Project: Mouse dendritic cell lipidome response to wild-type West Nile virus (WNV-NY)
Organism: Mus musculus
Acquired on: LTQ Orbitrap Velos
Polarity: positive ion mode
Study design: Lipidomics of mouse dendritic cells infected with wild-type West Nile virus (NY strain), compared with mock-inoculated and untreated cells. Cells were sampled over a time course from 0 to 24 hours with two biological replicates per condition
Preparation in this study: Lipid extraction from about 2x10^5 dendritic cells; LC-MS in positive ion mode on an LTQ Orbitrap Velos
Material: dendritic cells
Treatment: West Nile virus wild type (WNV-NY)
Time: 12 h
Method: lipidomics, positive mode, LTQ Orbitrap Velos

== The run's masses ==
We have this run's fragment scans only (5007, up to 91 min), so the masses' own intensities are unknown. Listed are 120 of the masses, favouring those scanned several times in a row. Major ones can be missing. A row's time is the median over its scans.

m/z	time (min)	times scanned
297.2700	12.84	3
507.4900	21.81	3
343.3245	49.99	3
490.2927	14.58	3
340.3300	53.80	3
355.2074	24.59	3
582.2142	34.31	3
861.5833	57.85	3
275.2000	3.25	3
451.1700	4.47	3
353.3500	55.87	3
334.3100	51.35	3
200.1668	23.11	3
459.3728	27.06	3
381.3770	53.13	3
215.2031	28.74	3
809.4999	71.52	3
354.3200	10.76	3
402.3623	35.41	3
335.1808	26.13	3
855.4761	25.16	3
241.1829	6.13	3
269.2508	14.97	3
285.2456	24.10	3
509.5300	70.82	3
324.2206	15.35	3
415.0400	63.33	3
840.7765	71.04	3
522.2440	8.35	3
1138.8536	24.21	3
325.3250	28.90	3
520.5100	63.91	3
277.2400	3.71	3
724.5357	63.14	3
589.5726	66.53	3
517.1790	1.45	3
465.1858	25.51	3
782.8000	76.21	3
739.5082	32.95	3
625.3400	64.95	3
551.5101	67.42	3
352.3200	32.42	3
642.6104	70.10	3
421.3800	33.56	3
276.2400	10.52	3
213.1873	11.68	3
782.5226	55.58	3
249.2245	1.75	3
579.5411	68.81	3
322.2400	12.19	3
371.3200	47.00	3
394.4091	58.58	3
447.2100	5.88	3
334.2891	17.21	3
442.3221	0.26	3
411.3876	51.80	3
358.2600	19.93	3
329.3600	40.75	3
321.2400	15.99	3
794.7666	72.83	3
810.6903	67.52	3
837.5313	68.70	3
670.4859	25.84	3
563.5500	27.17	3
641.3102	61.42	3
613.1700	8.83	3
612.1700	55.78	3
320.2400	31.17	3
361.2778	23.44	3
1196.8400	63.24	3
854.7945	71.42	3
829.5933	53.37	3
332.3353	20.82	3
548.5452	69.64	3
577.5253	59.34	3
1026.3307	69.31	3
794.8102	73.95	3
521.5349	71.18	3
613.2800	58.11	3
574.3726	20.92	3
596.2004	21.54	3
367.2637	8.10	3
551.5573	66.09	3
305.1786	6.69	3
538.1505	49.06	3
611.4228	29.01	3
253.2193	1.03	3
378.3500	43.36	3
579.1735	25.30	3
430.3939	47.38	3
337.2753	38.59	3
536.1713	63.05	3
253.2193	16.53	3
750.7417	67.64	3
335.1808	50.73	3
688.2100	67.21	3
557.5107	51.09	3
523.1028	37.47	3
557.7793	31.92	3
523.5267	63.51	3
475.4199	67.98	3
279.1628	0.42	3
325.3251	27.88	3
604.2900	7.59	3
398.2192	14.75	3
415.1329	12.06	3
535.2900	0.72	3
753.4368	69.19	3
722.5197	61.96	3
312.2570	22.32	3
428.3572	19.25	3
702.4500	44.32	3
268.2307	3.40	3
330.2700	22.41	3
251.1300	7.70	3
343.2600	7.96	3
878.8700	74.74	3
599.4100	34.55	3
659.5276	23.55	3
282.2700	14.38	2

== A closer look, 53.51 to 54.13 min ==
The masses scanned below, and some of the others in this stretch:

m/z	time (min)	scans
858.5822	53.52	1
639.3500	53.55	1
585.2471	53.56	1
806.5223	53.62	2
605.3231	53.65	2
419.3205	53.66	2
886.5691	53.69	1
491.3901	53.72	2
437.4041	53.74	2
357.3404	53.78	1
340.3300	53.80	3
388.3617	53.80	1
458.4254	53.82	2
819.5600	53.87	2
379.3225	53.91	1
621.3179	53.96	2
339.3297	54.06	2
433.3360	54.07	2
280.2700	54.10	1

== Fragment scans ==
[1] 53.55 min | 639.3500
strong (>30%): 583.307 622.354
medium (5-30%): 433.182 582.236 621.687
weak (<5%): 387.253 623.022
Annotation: Ranked ion formulas (unconfirmed): C44H47O4+, score 0.09.

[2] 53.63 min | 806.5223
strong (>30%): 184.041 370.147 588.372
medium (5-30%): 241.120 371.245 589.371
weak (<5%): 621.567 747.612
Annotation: Tentative composition C48H69N3NaO6+. This scan alone may not settle the call.
Annotated peaks:
m/z 184.041 C11H6NO2+
Candidates for C48H69N3O6 [M+Na]+, with the chance of each:
Irganox 3114, CC(C)(C)c1cc(Cn2c(=O)n(Cc3cc(C(C)(C)C)c(O)c(C(C)(C)C)c3)c(=O)n(Cc3cc(C(C)(C)C)c(O)c(C(C)(C)C)c3)c2=O)cc(C(C)(C)C)c1O, p=0.24
other, p=0.76

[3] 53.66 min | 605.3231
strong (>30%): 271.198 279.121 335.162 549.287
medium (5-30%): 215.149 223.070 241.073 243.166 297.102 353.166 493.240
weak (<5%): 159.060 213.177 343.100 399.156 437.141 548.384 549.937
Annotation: Likely Bis (2,4-di-tert-butylphenyl) pentaerythritol diphosphite, CC(C)(C)c1ccc(OP2OCC3(CO2)COP(Oc2ccc(C(C)(C)C)cc2C(C)(C)C)OC3)c(C(C)(C)C)c1 (C33H50O6P2, [M+H]+). Class: Benzene and substituted derivatives. This scan alone may not settle the call.
Annotated peaks:
m/z 279.121 C22H15+
Candidates for C33H50O6P2 [M+H]+, with the chance of each:
Bis (2,4-di-tert-butylphenyl) pentaerythritol diphosphite, CC(C)(C)c1ccc(OP2OCC3(CO2)COP(Oc2ccc(C(C)(C)C)cc2C(C)(C)C)OC3)c(C(C)(C)C)c1, p=0.73
other, p=0.27

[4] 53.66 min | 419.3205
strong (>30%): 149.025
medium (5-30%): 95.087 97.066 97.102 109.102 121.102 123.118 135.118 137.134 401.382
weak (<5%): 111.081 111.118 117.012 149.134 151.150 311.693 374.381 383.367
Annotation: Likely formula C26H42O4 ([M+H]+, ion C26H43O4+). Class: Benzene and substituted derivatives. This scan alone may not settle the call.
Annotated peaks:
m/z 95.087 C7H11+
m/z 97.066 C6H9O+
m/z 97.102 C7H13+
m/z 109.102 C8H13+
m/z 111.118 C8H15+
m/z 121.102 C9H13+
m/z 123.118 C9H15+
m/z 135.118 C10H15+
m/z 137.134 C10H17+
m/z 149.025 C8H5O3+
m/z 149.134 C11H17+
Candidates for C26H42O4 [M+H]+, with the chance of each:
Octyl decyl phthalate, CCCCCCCCCCOC(=O)c1ccccc1C(=O)OCCCCCCCC, p=0.03
Dinonyl phthalate, CCCCCCCCCOC(=O)c1ccccc1C(=O)OCCCCCCCCC, p=0.03
Diisononyl phthalate, CC(C)CCCCCCOC(=O)c1ccccc1C(=O)OCCCCCCC(C)C, p=0.03
2-O-dodecyl 1-O-hexyl benzene-1,2-dicarboxylate, CCCCCCCCCCCCOC(=O)c1ccccc1C(=O)OCCCCCC, p=0.03
other, p=0.88

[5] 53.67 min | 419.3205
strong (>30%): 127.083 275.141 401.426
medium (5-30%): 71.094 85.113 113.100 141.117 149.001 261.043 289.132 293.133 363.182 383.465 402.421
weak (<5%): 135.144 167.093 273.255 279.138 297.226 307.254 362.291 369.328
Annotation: Tentative composition C26H43O4+. This scan alone may not settle the call. Some main peaks are unassigned, so the spectrum may be mixed.

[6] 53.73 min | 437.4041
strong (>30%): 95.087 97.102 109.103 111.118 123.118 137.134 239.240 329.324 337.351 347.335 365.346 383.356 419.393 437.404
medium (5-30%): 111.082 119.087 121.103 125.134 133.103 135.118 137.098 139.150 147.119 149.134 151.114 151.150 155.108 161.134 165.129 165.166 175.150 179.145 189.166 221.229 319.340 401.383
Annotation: Tentative composition C28H53O3+.
Annotated peaks:
m/z 95.087 C7H11+
m/z 97.102 C7H13+
m/z 109.103 C8H13+
m/z 111.082 C7H11O+
m/z 111.118 C8H15+
m/z 119.087 C9H11+
m/z 121.103 C9H13+
m/z 123.118 C9H15+
m/z 125.134 C9H17+
m/z 133.103 C10H13+
m/z 135.118 C10H15+
m/z 137.098 C9H13O+
m/z 137.134 C10H17+
m/z 139.150 C10H19+
m/z 147.119 C11H15+
m/z 149.134 C11H17+
m/z 151.114 C10H15O+
m/z 151.150 C11H19+
m/z 155.108 C9H15O2+
m/z 161.134 C12H17+
m/z 165.129 C11H17O+
m/z 165.166 C12H21+
m/z 175.150 C13H19+
m/z 179.145 C12H19O+
m/z 189.166 C14H21+
m/z 221.229 C16H29+
m/z 239.240 C16H31O+
m/z 319.340 C23H43+
m/z 337.351 C23H45O+
m/z 347.335 C24H43O+ (loss of C4H10O2)
m/z 365.346 C24H45O2+ (loss of C4H8O)
m/z 383.356 C24H47O3+ (loss of C4H6)
m/z 401.383 C28H49O+ (loss of 2 H2O)
m/z 419.393 C28H51O2+ (loss of H2O)
m/z 437.404 precursor

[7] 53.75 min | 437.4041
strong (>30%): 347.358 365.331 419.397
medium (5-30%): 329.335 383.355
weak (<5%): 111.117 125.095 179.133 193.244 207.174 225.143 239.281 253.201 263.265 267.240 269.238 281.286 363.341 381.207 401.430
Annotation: Tentative composition C28H53O3+. This scan alone may not settle the call. Some main peaks are unassigned, so the spectrum may be mixed.

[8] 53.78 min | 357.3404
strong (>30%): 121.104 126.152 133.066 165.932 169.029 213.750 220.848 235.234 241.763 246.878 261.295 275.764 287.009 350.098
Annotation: Tentative composition C22H45O3+. This scan alone may not settle the call.

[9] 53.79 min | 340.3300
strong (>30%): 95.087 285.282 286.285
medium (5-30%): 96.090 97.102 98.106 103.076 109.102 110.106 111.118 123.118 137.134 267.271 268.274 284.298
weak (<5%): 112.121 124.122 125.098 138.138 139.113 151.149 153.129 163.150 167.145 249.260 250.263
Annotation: Fragments with one fitting formula: 111.118 C8H15+, 97.102 C7H13+.

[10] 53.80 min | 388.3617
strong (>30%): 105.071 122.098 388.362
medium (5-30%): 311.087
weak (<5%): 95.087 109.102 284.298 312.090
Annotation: Likely formula C26H45NO ([M+H]+, ion C26H46NO+). Class: Fatty Acyls.
Annotated peaks:
m/z 105.071 C8H9+
m/z 122.098 C8H12N+
m/z 388.362 precursor
Candidates for C26H45NO [M+H]+, with the chance of each:
N-(2-phenylethyl)octadecanamide, CCCCCCCCCCCCCCCCCC(=O)NCCc1ccccc1 (in silico), p=0.17
other, p=0.83

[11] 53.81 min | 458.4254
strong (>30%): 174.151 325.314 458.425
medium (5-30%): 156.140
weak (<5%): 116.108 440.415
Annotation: Likely formula C27H55NO4 ([M+H]+, ion C27H56NO4+). Class: Fatty Acyls.
Annotated peaks:
m/z 156.140 C9H18NO+
m/z 174.151 C9H20NO2+
m/z 325.314 C21H41O2+
m/z 440.415 C27H54NO3+ (loss of H2O)
m/z 458.425 precursor
Candidates for C27H55NO4 [M+H]+, with the chance of each:
CCCCCCCCCCCCCCCCCC(=O)OC(C)CN(CC(C)O)CC(C)O (in silico), p=0.10
other, p=0.90

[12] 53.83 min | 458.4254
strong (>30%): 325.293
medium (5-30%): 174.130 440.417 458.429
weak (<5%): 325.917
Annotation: The ion is C27H56NO4+. This scan alone may not settle the call. Some main peaks are unassigned, so the spectrum may be mixed.

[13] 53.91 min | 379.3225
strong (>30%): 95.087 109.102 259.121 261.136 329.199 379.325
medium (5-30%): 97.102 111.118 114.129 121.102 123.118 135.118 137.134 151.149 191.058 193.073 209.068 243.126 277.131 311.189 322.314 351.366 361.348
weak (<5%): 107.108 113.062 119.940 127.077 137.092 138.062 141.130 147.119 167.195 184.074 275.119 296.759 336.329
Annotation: Tentative composition C22H44NaO3+. Another ion of the same compound would help confirm this.

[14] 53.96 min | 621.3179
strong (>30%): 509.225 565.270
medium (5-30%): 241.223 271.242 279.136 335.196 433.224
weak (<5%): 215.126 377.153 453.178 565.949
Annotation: The ion is C33H51O7P2+. This scan alone may not settle the call.

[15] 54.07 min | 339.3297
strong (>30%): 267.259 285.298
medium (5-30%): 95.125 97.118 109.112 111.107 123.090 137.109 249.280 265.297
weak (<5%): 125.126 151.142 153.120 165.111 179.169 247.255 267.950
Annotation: The ion is C22H43O2+. This scan alone may not settle the call. Some main peaks are unassigned, so the spectrum may be mixed.

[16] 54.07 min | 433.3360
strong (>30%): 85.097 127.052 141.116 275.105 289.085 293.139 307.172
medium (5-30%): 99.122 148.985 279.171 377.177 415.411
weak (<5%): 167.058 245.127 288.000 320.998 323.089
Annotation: Tentative composition C27H45O4+. This scan alone may not settle the call. Some main peaks are unassigned, so the spectrum may be mixed.

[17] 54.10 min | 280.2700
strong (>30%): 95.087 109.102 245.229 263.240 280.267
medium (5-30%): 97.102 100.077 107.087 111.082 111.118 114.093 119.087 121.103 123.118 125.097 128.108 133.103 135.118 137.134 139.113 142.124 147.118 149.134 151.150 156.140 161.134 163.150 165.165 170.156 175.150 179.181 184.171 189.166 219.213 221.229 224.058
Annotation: No annotation.

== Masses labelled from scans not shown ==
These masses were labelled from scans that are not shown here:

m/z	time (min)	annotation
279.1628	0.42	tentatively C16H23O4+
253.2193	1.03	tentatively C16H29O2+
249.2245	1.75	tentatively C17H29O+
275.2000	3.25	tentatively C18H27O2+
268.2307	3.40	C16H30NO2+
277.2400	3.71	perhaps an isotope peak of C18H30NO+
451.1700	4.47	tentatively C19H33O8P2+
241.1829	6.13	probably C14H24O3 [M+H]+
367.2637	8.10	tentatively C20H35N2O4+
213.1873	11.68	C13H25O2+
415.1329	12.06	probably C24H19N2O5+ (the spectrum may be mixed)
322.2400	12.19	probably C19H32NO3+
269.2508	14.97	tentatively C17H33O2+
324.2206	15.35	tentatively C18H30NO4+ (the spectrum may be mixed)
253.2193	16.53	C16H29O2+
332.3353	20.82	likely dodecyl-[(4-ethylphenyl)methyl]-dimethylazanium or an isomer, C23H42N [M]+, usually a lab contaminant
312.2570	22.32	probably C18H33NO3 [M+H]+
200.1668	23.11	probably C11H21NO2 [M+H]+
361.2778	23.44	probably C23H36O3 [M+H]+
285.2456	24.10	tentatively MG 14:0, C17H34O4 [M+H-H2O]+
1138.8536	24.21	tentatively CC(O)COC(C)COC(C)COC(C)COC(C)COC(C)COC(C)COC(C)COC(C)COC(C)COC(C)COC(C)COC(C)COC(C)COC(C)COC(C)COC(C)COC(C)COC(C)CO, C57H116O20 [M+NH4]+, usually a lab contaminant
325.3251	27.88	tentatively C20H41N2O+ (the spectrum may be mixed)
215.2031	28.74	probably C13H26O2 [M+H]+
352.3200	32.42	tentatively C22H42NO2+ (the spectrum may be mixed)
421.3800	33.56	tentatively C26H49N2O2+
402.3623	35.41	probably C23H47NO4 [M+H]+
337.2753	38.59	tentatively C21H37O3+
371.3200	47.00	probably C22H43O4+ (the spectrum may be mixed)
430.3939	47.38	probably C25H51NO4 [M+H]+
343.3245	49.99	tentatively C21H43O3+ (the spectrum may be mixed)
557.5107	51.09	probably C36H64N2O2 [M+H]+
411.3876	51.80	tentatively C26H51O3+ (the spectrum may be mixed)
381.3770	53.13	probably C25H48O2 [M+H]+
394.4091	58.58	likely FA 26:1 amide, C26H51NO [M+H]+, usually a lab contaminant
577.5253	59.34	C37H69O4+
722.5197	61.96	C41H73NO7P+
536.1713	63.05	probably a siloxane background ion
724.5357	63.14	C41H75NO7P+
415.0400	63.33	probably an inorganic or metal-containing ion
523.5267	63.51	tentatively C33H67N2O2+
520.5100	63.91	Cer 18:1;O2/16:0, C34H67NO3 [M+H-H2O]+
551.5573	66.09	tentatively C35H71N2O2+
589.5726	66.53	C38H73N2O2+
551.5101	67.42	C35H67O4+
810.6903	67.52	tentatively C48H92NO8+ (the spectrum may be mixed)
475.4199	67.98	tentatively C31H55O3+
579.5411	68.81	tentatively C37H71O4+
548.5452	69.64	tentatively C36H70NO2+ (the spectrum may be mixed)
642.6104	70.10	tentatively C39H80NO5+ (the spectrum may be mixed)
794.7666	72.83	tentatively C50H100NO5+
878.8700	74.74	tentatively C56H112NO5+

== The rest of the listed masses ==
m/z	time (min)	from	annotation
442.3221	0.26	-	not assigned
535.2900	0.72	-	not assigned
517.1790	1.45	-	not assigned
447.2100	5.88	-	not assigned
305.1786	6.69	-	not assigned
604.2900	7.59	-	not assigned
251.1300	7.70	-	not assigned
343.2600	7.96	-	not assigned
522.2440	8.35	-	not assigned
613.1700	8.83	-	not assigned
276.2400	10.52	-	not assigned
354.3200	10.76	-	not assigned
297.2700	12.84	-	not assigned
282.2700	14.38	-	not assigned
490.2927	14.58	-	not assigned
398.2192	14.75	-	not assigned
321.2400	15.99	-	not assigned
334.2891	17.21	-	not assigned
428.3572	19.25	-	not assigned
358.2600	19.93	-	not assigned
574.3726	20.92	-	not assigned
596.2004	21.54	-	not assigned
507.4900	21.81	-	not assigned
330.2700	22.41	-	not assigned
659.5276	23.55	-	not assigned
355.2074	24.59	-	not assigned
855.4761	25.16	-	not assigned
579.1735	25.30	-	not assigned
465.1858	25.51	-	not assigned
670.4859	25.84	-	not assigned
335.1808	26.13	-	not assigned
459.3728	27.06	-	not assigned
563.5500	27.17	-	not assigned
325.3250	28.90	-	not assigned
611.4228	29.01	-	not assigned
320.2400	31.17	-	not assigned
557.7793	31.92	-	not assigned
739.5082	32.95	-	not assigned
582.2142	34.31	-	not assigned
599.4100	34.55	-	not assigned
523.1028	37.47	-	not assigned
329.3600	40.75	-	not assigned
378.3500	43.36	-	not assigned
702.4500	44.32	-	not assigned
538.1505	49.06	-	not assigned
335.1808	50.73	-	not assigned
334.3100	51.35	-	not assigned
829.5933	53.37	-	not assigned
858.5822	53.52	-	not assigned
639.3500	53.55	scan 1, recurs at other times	not assigned (perhaps background, or a peak's tail)
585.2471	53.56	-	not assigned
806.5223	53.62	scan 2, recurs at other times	tentatively C48H69N3NaO6+ (perhaps background, or a peak's tail)
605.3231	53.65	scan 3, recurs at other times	likely Bis (2,4-di-tert-butylphenyl) pentaerythritol diphosphite, C33H50O6P2 [M+H]+, usually a lab contaminant (perhaps background, or a peak's tail)
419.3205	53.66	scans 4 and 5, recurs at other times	probably C26H42O4 [M+H]+ (perhaps background, or a peak's tail)
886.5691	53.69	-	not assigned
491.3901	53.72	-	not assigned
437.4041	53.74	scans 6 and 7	tentatively C28H53O3+
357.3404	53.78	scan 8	tentatively C22H45O3+
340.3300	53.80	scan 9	not assigned
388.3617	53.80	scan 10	probably C26H45NO [M+H]+
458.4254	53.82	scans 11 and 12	probably C27H55NO4 [M+H]+
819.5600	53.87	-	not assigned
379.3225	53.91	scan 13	tentatively C22H44NaO3+
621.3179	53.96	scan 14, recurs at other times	probably C33H51O7P2+ (perhaps background, or a peak's tail)
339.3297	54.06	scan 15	probably C22H43O2+ (the spectrum may be mixed)
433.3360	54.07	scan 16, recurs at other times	tentatively C27H45O4+ (the spectrum may be mixed) (perhaps background, or a peak's tail)
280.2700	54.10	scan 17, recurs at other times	not assigned (perhaps background, or a peak's tail)
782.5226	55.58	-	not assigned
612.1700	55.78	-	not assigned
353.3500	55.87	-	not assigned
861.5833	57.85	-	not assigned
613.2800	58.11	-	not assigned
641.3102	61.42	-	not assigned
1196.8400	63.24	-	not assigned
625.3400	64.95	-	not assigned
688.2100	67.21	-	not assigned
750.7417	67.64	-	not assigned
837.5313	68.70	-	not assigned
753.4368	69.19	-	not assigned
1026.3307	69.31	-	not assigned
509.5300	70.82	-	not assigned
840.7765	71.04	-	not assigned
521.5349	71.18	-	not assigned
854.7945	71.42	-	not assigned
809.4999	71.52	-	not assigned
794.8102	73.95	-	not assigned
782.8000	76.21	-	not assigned